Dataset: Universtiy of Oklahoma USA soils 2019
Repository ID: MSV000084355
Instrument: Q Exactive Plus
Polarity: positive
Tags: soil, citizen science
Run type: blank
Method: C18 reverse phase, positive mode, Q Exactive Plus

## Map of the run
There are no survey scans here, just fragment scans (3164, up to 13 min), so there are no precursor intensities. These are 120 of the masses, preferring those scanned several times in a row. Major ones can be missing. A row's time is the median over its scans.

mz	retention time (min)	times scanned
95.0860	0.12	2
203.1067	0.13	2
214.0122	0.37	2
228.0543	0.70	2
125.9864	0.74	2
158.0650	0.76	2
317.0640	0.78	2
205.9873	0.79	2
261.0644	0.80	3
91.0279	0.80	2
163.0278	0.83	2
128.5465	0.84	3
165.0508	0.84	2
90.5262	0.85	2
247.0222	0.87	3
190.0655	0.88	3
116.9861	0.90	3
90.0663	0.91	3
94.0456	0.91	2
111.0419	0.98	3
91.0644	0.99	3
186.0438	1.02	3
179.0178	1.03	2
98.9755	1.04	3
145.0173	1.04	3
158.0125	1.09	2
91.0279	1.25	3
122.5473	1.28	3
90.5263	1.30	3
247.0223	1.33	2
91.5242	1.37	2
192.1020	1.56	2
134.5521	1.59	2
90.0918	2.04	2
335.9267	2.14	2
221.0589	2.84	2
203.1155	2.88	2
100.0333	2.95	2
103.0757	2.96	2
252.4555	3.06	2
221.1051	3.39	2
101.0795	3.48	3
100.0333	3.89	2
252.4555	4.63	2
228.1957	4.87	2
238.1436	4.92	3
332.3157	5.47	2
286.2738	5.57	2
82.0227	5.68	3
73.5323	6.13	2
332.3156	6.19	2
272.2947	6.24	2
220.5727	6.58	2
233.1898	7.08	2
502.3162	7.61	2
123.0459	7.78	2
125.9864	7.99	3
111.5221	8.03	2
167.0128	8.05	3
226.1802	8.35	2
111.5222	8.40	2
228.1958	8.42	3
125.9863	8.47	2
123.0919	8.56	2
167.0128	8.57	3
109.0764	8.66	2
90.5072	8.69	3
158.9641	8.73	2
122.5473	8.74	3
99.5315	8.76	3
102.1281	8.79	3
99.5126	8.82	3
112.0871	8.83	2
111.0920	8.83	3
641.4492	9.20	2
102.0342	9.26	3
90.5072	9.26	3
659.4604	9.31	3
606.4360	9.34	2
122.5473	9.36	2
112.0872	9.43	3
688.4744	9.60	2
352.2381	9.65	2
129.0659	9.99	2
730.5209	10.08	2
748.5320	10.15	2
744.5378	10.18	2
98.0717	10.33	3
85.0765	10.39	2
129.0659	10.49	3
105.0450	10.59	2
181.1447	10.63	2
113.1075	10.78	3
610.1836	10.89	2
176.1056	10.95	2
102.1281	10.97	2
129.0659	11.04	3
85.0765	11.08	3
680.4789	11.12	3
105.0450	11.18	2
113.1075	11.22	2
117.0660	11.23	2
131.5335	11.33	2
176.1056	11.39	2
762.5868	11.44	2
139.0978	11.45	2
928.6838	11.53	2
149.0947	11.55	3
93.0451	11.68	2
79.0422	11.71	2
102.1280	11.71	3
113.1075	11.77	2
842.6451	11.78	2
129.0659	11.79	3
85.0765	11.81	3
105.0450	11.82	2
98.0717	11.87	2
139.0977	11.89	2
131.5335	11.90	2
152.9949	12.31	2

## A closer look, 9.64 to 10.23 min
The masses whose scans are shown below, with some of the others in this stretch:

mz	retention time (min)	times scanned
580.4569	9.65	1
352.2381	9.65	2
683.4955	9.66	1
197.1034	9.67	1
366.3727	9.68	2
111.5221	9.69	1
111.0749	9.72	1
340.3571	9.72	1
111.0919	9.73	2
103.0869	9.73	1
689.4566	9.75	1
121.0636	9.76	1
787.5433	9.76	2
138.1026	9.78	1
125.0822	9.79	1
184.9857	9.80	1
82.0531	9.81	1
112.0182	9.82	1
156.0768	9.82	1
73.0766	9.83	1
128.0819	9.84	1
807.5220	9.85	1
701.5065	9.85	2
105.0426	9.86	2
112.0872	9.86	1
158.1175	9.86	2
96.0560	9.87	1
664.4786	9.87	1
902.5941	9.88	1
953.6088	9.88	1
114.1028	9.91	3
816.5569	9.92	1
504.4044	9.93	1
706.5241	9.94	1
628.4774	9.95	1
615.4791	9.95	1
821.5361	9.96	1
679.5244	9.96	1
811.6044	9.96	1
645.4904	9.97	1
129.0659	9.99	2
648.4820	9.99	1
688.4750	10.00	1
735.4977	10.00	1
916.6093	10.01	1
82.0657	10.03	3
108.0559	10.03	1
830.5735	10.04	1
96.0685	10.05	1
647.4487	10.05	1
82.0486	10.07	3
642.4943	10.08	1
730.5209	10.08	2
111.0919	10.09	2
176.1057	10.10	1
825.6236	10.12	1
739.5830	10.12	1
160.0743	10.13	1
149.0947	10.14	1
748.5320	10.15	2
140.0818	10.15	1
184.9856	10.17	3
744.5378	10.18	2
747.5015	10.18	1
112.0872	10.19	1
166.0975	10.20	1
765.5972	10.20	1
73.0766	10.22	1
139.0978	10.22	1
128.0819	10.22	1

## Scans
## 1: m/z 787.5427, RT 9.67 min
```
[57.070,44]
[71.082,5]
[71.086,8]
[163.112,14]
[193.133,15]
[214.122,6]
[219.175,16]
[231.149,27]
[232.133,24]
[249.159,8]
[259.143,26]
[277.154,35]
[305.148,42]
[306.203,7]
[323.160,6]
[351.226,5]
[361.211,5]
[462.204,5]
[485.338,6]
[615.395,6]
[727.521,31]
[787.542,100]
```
Precursor loses C2H4O2 to 727.521. By mass alone: 71.086 C5H11+, 57.070 C4H9+. No formula scored well. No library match.

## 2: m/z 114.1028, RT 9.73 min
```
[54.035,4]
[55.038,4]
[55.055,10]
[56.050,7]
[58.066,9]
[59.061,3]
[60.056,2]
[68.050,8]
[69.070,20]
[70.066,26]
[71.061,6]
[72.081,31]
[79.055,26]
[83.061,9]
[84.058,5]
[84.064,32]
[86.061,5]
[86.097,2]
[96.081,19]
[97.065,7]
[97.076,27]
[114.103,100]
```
Tentative composition C5H12N3+. (p = 0.78).
Annotated peaks:
- 114.103 = C5H12N3+ (precursor)
- 97.076 = C5H9N2+ (loss of NH3)
- 83.061 = C4H7N2+ (loss of CH5N)
- 72.081 = C4H10N+ (loss of CH2N2)
- 71.061 = C3H7N2+ (loss of C2H5N)
- 70.066 = C4H8N+ (loss of CH4N2)
- 68.050 = C4H6N+ (loss of CH6N2)
- 59.061 = C2H7N2+ (loss of C3H5N)
- 58.066 = C3H8N+ (loss of C2H4N2)
- 56.050 = C3H6N+ (loss of C2H6N2)
- 55.055 = C4H7+ (loss of CH5N3)
- 54.035 = C3H4N+ (loss of C2H8N2)

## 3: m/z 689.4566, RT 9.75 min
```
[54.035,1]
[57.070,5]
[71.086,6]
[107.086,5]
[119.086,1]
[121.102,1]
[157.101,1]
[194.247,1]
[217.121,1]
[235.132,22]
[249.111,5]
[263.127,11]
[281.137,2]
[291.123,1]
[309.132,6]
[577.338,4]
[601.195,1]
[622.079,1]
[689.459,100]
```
By mass alone: 157.101 C12H13+, 121.102 C9H13+, 119.086 C9H11+, 107.086 C8H11+, 71.086 C5H11+, 57.070 C4H9+. No formula scored well. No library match.

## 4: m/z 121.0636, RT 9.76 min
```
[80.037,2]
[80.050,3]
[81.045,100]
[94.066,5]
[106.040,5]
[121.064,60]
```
By mass alone: 81.045 C4H5N2+. No formula scored well. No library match.

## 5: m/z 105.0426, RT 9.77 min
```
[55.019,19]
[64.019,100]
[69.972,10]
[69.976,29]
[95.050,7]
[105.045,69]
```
Tentative composition C6H5N2+. (p = 0.78).
Annotated peaks:
- 105.045 = C6H5N2+ (precursor)
- 64.019 = C4H2N+ (loss of C2H3N)

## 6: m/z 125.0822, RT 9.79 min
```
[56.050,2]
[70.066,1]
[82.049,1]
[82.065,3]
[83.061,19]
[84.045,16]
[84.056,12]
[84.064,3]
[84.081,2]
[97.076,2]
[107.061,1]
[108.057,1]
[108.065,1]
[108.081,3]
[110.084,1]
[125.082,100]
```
By mass alone: 108.081 C7H10N+, 97.076 C5H9N2+, 84.081 C5H10N+, 84.045 C4H6NO+, 83.061 C4H7N2+, 82.065 C5H8N+, 70.066 C4H8N+, 56.050 C3H6N+. Commonly read as 84.045 (glutamate or glutamine fragment), though other structures fit. No formula scored well. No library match.

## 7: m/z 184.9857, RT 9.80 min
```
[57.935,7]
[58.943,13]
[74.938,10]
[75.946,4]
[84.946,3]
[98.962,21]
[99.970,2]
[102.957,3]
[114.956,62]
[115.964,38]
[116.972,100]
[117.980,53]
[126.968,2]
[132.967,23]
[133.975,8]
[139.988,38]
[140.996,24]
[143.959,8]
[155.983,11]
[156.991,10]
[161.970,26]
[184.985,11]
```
Reads as inorganic or metal-containing ion. (p = 0.80)

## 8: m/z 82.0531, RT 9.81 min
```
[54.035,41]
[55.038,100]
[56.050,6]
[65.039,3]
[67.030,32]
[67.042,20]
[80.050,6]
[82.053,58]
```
By mass alone: 67.030 C3H3N2+, 54.035 C3H4N+. No formula scored well. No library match.

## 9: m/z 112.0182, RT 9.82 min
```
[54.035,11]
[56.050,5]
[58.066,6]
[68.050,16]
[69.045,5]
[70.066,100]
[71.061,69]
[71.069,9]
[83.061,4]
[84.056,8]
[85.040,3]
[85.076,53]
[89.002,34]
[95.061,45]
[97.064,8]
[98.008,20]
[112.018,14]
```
No formula scored well. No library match.

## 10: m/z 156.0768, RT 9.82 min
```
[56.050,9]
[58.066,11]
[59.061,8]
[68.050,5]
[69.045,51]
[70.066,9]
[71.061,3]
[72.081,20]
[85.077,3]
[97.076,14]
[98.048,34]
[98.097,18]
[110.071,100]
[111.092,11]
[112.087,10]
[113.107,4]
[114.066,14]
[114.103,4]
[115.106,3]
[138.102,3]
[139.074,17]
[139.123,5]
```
Likely histidine, NC(Cc1c[nH]cn1)C(=O)O (C6H9N3O2, [M+H]+). (p = 0.75).
Structure candidates for C6H9N3O2 [M+H]+, most likely first:
- histidine, NC(Cc1c[nH]cn1)C(=O)O: 0.75
- none of these: 0.25
Annotated peaks:
- 139.074 = C6H9N3O+•
- 114.066 = C4H8N3O+ (loss of C2H2O)
- 112.087 = C5H10N3+ (loss of CO2)
- 110.071 = C5H8N3+ histidine immonium
- 97.076 = C5H9N2+ (loss of CHNO2)
- 72.081 = C4H10N+ (loss of C2N2O2)
- 70.066 = C4H8N+ (loss of C2H2N2O2)
- 69.045 = C3H5N2+ (loss of C3H5NO2)
- 68.050 = C4H6N+ (loss of C2H4N2O2)
- 59.061 = C2H7N2+ (loss of C4H3NO2)
- 58.066 = C3H8N+ (loss of C3H2N2O2)
- 56.050 = C3H6N+ (loss of C3H4N2O2)

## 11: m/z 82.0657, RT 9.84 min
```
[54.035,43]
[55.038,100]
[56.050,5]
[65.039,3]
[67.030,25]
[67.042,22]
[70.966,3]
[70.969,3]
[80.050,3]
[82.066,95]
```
C5H8N+; most likely C5H7N as [M+H]+. No structure assigned.

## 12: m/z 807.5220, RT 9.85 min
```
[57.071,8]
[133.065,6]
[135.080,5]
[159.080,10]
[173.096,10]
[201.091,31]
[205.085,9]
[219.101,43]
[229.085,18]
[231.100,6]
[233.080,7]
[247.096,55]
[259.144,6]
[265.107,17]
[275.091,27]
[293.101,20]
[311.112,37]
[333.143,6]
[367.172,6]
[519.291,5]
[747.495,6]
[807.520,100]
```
By mass alone: 57.071 C4H9+. No formula scored well. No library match.

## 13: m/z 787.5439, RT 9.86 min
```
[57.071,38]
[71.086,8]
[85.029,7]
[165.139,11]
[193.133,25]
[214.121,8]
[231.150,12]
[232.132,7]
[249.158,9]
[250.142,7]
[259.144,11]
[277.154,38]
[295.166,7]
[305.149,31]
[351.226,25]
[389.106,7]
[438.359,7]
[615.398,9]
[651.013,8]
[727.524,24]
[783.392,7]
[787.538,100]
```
Precursor loses C2H4O2 to 727.524. By mass alone: 165.139 C10H17N2+, 85.029 C4H5O2+, 71.086 C5H11+, 57.071 C4H9+. No formula scored well. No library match.

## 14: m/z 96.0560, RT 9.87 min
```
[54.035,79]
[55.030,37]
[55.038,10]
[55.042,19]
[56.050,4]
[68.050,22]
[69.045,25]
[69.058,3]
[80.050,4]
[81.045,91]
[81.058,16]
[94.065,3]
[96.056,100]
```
Tentative composition C4H6N3+. (p = 0.70).
Structure candidates for C4H5N3 [M+H]+, most likely first:
- 2-aminopyrimidine, Nc1ncccn1: 0.14
- none of these: 0.86
Annotated peaks:
- 96.056 = C4H6N3+ (precursor)
- 69.045 = C3H5N2+ (loss of HCN)
- 55.030 = C2H3N2+ (loss of C2H3N)
- 54.035 = C3H4N+ (loss of CH2N2)

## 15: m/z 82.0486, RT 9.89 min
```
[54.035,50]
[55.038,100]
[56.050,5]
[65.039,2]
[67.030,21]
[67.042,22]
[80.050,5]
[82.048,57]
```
Precursor loses HCN to 55.038. No formula scored well. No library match.

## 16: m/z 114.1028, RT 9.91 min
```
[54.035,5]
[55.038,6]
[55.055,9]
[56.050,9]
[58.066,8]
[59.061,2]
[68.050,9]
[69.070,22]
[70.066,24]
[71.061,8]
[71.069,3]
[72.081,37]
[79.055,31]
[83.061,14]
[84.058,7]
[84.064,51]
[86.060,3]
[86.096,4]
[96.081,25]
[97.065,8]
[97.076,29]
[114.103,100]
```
Tentative composition C5H12N3+. (p = 0.78).
Annotated peaks:
- 114.103 = C5H12N3+ (precursor)
- 97.076 = C5H9N2+ (loss of NH3)
- 83.061 = C4H7N2+ (loss of CH5N)
- 72.081 = C4H10N+ (loss of CH2N2)
- 71.061 = C3H7N2+ (loss of C2H5N)
- 70.066 = C4H8N+ (loss of CH4N2)
- 68.050 = C4H6N+ (loss of CH6N2)
- 59.061 = C2H7N2+ (loss of C3H5N)
- 58.066 = C3H8N+ (loss of C2H4N2)
- 56.050 = C3H6N+ (loss of C2H6N2)
- 55.055 = C4H7+ (loss of CH5N3)
- 54.035 = C3H4N+ (loss of C2H8N2)

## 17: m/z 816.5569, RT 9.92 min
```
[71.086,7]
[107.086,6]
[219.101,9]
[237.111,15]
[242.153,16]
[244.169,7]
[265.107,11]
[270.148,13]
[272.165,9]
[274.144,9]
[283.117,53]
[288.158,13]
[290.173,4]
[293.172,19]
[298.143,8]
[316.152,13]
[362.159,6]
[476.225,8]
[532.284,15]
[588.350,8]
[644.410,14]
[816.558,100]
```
By mass alone: 107.086 C8H11+, 71.086 C5H11+. No formula scored well. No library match.

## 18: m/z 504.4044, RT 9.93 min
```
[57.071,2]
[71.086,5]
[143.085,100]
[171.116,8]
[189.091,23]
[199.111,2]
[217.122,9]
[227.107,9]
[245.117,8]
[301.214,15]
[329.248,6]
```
Tentative composition C31H54NO4+. (p = 0.77).
Annotated peaks:
- 329.248 = C22H33O2+ (loss of C9H21NO2)
- 245.117 = C15H17O3+
- 227.107 = C15H15O2+
- 217.122 = C14H17O2+
- 189.091 = C12H13O2+
- 171.116 = C13H15+
- 143.085 = C11H11+
- 71.086 = C5H11+

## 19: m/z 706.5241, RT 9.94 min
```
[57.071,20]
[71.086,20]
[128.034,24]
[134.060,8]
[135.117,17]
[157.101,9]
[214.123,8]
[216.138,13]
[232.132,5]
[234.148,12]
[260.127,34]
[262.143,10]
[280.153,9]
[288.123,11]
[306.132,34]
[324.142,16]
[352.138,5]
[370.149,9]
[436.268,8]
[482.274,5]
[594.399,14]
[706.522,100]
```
By mass alone: 157.101 C12H13+, 135.117 C10H15+, 128.034 C5H6NO3+, 71.086 C5H11+, 57.071 C4H9+. No formula scored well. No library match.

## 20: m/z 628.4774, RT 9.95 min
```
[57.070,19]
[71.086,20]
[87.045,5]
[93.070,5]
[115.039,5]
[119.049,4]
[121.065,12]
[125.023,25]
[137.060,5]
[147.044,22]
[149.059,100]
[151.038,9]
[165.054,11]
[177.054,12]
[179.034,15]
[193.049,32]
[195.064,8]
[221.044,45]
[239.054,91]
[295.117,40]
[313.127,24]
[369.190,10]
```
C35H66NO8+; most likely C35H62O8 as [M+NH4]+. No structure assigned. (p = 0.81).
Annotated peaks:
- 313.127 = C15H21O7+
- 295.117 = C15H19O6+
- 239.054 = C11H11O6+
- 221.044 = C11H9O5+
- 193.049 = C10H9O4+
- 179.034 = C9H7O4+
- 177.054 = C10H9O3+
- 165.054 = C9H9O3+
- 151.038 = C8H7O3+
- 149.059 = C9H9O2+
- 147.044 = C9H7O2+
- 137.060 = C8H9O2+
- 125.023 = C6H5O3+
- 121.065 = C8H9O+
- 115.039 = C5H7O3+
- 93.070 = C7H9+
- 87.045 = C4H7O2+
- 71.086 = C5H11+
- 57.070 = C4H9+

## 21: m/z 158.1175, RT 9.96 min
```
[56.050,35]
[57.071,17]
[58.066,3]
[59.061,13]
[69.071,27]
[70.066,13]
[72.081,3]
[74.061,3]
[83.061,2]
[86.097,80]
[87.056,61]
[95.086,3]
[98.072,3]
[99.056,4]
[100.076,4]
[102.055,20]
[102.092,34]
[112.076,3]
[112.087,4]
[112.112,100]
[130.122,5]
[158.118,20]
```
C8H16NO2+; most likely C8H15NO2 as [M+H]+. No structure assigned. (p = 0.86).
Structure candidates for C8H15NO2 [M+H]+, most likely first:
- 2-(ethenylamino)-4-methylpentanoic acid, C=CNC(CC(C)C)C(=O)O: 0.13
- 2-methyl-4-(2-methylpropyl)-1,3-oxazolidin-5-one, CC(C)CC1NC(C)OC1=O: 0.04
- none of these: 0.83
Annotated peaks:
- 158.118 = C8H16NO2+ (precursor)
- 130.122 = C7H16NO+ (loss of CO)
- 112.112 = C7H14N+ (loss of CH2O2)
- 102.092 = C5H12NO+ (loss of C3H4O)
- 102.055 = C4H8NO2+ (loss of C4H8)
- 100.076 = C5H10NO+ (loss of C3H6O)
- 86.097 = C5H12N+ (loss of C3H4O2)
- 70.066 = C4H8N+ (loss of C4H8O2)
- 69.071 = C5H9+ (loss of C3H7NO2)
- 57.071 = C4H9+ (loss of C4H7NO2)
- 56.050 = C3H6N+ (loss of C5H10O2)

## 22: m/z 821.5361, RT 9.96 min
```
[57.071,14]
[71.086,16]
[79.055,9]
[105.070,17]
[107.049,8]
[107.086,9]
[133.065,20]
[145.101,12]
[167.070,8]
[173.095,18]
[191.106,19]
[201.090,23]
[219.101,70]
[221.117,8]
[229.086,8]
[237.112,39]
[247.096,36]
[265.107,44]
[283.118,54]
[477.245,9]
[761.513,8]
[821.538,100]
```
Precursor loses C2H4O2 to 761.513. By mass alone: 145.101 C11H13+, 107.086 C8H11+, 105.070 C8H9+, 79.055 C6H7+, 71.086 C5H11+, 57.071 C4H9+. No formula scored well. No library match.

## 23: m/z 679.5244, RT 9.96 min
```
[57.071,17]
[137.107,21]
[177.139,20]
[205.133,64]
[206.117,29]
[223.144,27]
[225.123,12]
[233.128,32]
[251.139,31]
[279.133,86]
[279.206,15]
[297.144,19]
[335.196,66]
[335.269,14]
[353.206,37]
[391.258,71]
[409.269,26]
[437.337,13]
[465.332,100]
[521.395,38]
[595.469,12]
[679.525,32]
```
By mass alone: 137.107 C8H13N2+, 57.071 C4H9+. Candidate ion formulas, none certain: C39H71N2O7+ 0.12. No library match.

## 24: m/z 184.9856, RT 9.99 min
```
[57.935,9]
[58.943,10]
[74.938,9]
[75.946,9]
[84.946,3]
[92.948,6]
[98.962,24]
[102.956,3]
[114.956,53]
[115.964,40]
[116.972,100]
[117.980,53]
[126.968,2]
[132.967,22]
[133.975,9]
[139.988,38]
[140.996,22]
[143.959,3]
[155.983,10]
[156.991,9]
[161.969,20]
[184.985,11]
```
Reads as inorganic or metal-containing ion. (p = 0.80)

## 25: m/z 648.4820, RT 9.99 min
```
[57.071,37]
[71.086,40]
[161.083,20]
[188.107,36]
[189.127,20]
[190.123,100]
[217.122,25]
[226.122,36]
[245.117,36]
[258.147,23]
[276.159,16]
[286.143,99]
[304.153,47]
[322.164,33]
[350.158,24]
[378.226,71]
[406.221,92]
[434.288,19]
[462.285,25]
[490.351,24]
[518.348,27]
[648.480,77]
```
By mass alone: 71.086 C5H11+, 57.071 C4H9+. Candidate ion formulas, none certain: C38H66NO7+ 0.43. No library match.

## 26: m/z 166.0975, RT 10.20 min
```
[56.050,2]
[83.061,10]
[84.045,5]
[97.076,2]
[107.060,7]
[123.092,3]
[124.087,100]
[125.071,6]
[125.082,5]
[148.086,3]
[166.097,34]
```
C8H12N3O+; most likely C8H11N3O as [M+H]+. No structure assigned. (p = 0.88).
Structure candidates for C8H11N3O [M+H]+, most likely first:
- N-(2,5-dimethylpyrimidin-4-yl)acetamide, CC(=O)Nc1nc(C)ncc1C (in silico): 0.09
- CC(=O)Nc1cnc(C)nc1C (in silico): 0.04
- CC(=O)Nc1nc(C)cnc1C (in silico): 0.04
- none of these: 0.83
Annotated peaks:
- 166.097 = C8H12N3O+ (precursor)
- 125.071 = C6H9N2O+ (loss of C2H3N)
- 124.087 = C6H10N3+ (loss of C2H2O)
- 107.060 = C6H7N2+ (loss of C2H5NO)
- 84.045 = C4H6NO+ (loss of C4H6N2)
- 83.061 = C4H7N2+ (loss of C4H5NO)

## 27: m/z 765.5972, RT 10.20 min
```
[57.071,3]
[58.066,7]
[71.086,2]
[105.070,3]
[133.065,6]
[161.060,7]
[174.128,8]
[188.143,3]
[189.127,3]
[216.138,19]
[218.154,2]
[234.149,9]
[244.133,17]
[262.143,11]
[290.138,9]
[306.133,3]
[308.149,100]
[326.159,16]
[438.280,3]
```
By mass alone: 174.128 C12H16N+, 58.066 C3H8N+. No formula scored well. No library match.

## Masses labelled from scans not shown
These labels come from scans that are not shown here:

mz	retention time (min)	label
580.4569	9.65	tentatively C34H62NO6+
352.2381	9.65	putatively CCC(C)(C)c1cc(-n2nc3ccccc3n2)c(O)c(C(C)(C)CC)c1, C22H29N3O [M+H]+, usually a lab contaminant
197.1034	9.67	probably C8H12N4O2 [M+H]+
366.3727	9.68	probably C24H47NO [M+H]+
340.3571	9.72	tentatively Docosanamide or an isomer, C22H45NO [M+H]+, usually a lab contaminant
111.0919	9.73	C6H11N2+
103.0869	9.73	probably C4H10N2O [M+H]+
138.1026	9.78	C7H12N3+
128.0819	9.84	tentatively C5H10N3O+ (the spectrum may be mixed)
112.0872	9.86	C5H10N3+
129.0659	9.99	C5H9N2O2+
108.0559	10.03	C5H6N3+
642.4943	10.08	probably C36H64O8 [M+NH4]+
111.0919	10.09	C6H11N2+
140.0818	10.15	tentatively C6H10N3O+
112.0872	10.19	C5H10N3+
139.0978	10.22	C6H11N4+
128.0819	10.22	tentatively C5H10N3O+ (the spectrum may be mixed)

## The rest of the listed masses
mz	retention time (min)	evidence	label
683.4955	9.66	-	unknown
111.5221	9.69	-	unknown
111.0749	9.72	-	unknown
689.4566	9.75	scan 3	unknown
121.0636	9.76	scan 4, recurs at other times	unknown (perhaps background, or a peak's tail)
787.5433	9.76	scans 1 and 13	unknown
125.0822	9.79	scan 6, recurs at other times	unknown (perhaps background, or a peak's tail)
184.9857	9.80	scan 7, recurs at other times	probably an inorganic or metal-containing ion (perhaps background, or a peak's tail)
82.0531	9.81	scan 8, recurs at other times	unknown (perhaps background, or a peak's tail)
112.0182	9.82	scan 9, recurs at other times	unknown (perhaps background, or a peak's tail)
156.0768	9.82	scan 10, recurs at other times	likely histidine, C6H9N3O2 [M+H]+ (perhaps background, or a peak's tail)
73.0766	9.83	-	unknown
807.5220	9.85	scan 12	unknown
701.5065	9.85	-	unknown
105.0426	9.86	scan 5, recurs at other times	tentatively C6H5N2+ (perhaps background, or a peak's tail)
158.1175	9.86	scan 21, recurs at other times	probably C8H15NO2 [M+H]+ (perhaps background, or a peak's tail)
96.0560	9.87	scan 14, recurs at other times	tentatively C4H6N3+ (perhaps background, or a peak's tail)
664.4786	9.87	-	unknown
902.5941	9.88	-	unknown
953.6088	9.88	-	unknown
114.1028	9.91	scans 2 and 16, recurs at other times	tentatively C5H12N3+ (perhaps background, or a peak's tail)
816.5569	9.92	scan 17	unknown
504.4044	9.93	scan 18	tentatively C31H54NO4+
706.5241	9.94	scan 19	unknown
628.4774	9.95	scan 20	probably C35H62O8 [M+NH4]+
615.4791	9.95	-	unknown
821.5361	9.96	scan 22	unknown
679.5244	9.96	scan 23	unknown
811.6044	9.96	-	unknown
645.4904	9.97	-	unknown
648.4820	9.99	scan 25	unknown
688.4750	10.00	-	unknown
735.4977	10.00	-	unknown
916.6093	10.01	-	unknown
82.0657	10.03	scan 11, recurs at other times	probably C5H7N [M+H]+ (perhaps background, or a peak's tail)
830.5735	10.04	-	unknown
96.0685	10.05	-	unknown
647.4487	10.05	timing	probably [M+Na]+ of the molecule that gives 642.4943 (C36H64O8)
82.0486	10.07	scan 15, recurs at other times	unknown (perhaps background, or a peak's tail)
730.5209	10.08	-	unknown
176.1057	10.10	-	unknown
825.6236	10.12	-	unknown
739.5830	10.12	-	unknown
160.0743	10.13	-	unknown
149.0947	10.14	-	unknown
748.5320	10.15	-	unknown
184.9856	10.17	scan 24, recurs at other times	probably an inorganic or metal-containing ion (perhaps background, or a peak's tail)
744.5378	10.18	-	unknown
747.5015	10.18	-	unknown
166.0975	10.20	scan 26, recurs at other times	probably C8H11N3O [M+H]+ (perhaps background, or a peak's tail)
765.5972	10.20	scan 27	unknown
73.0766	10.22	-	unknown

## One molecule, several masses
- At 10.08 min, 2 masses probably come from one molecule, C36H64O8: 642.4943 [M+NH4]+ and 647.4487 [M+Na]+.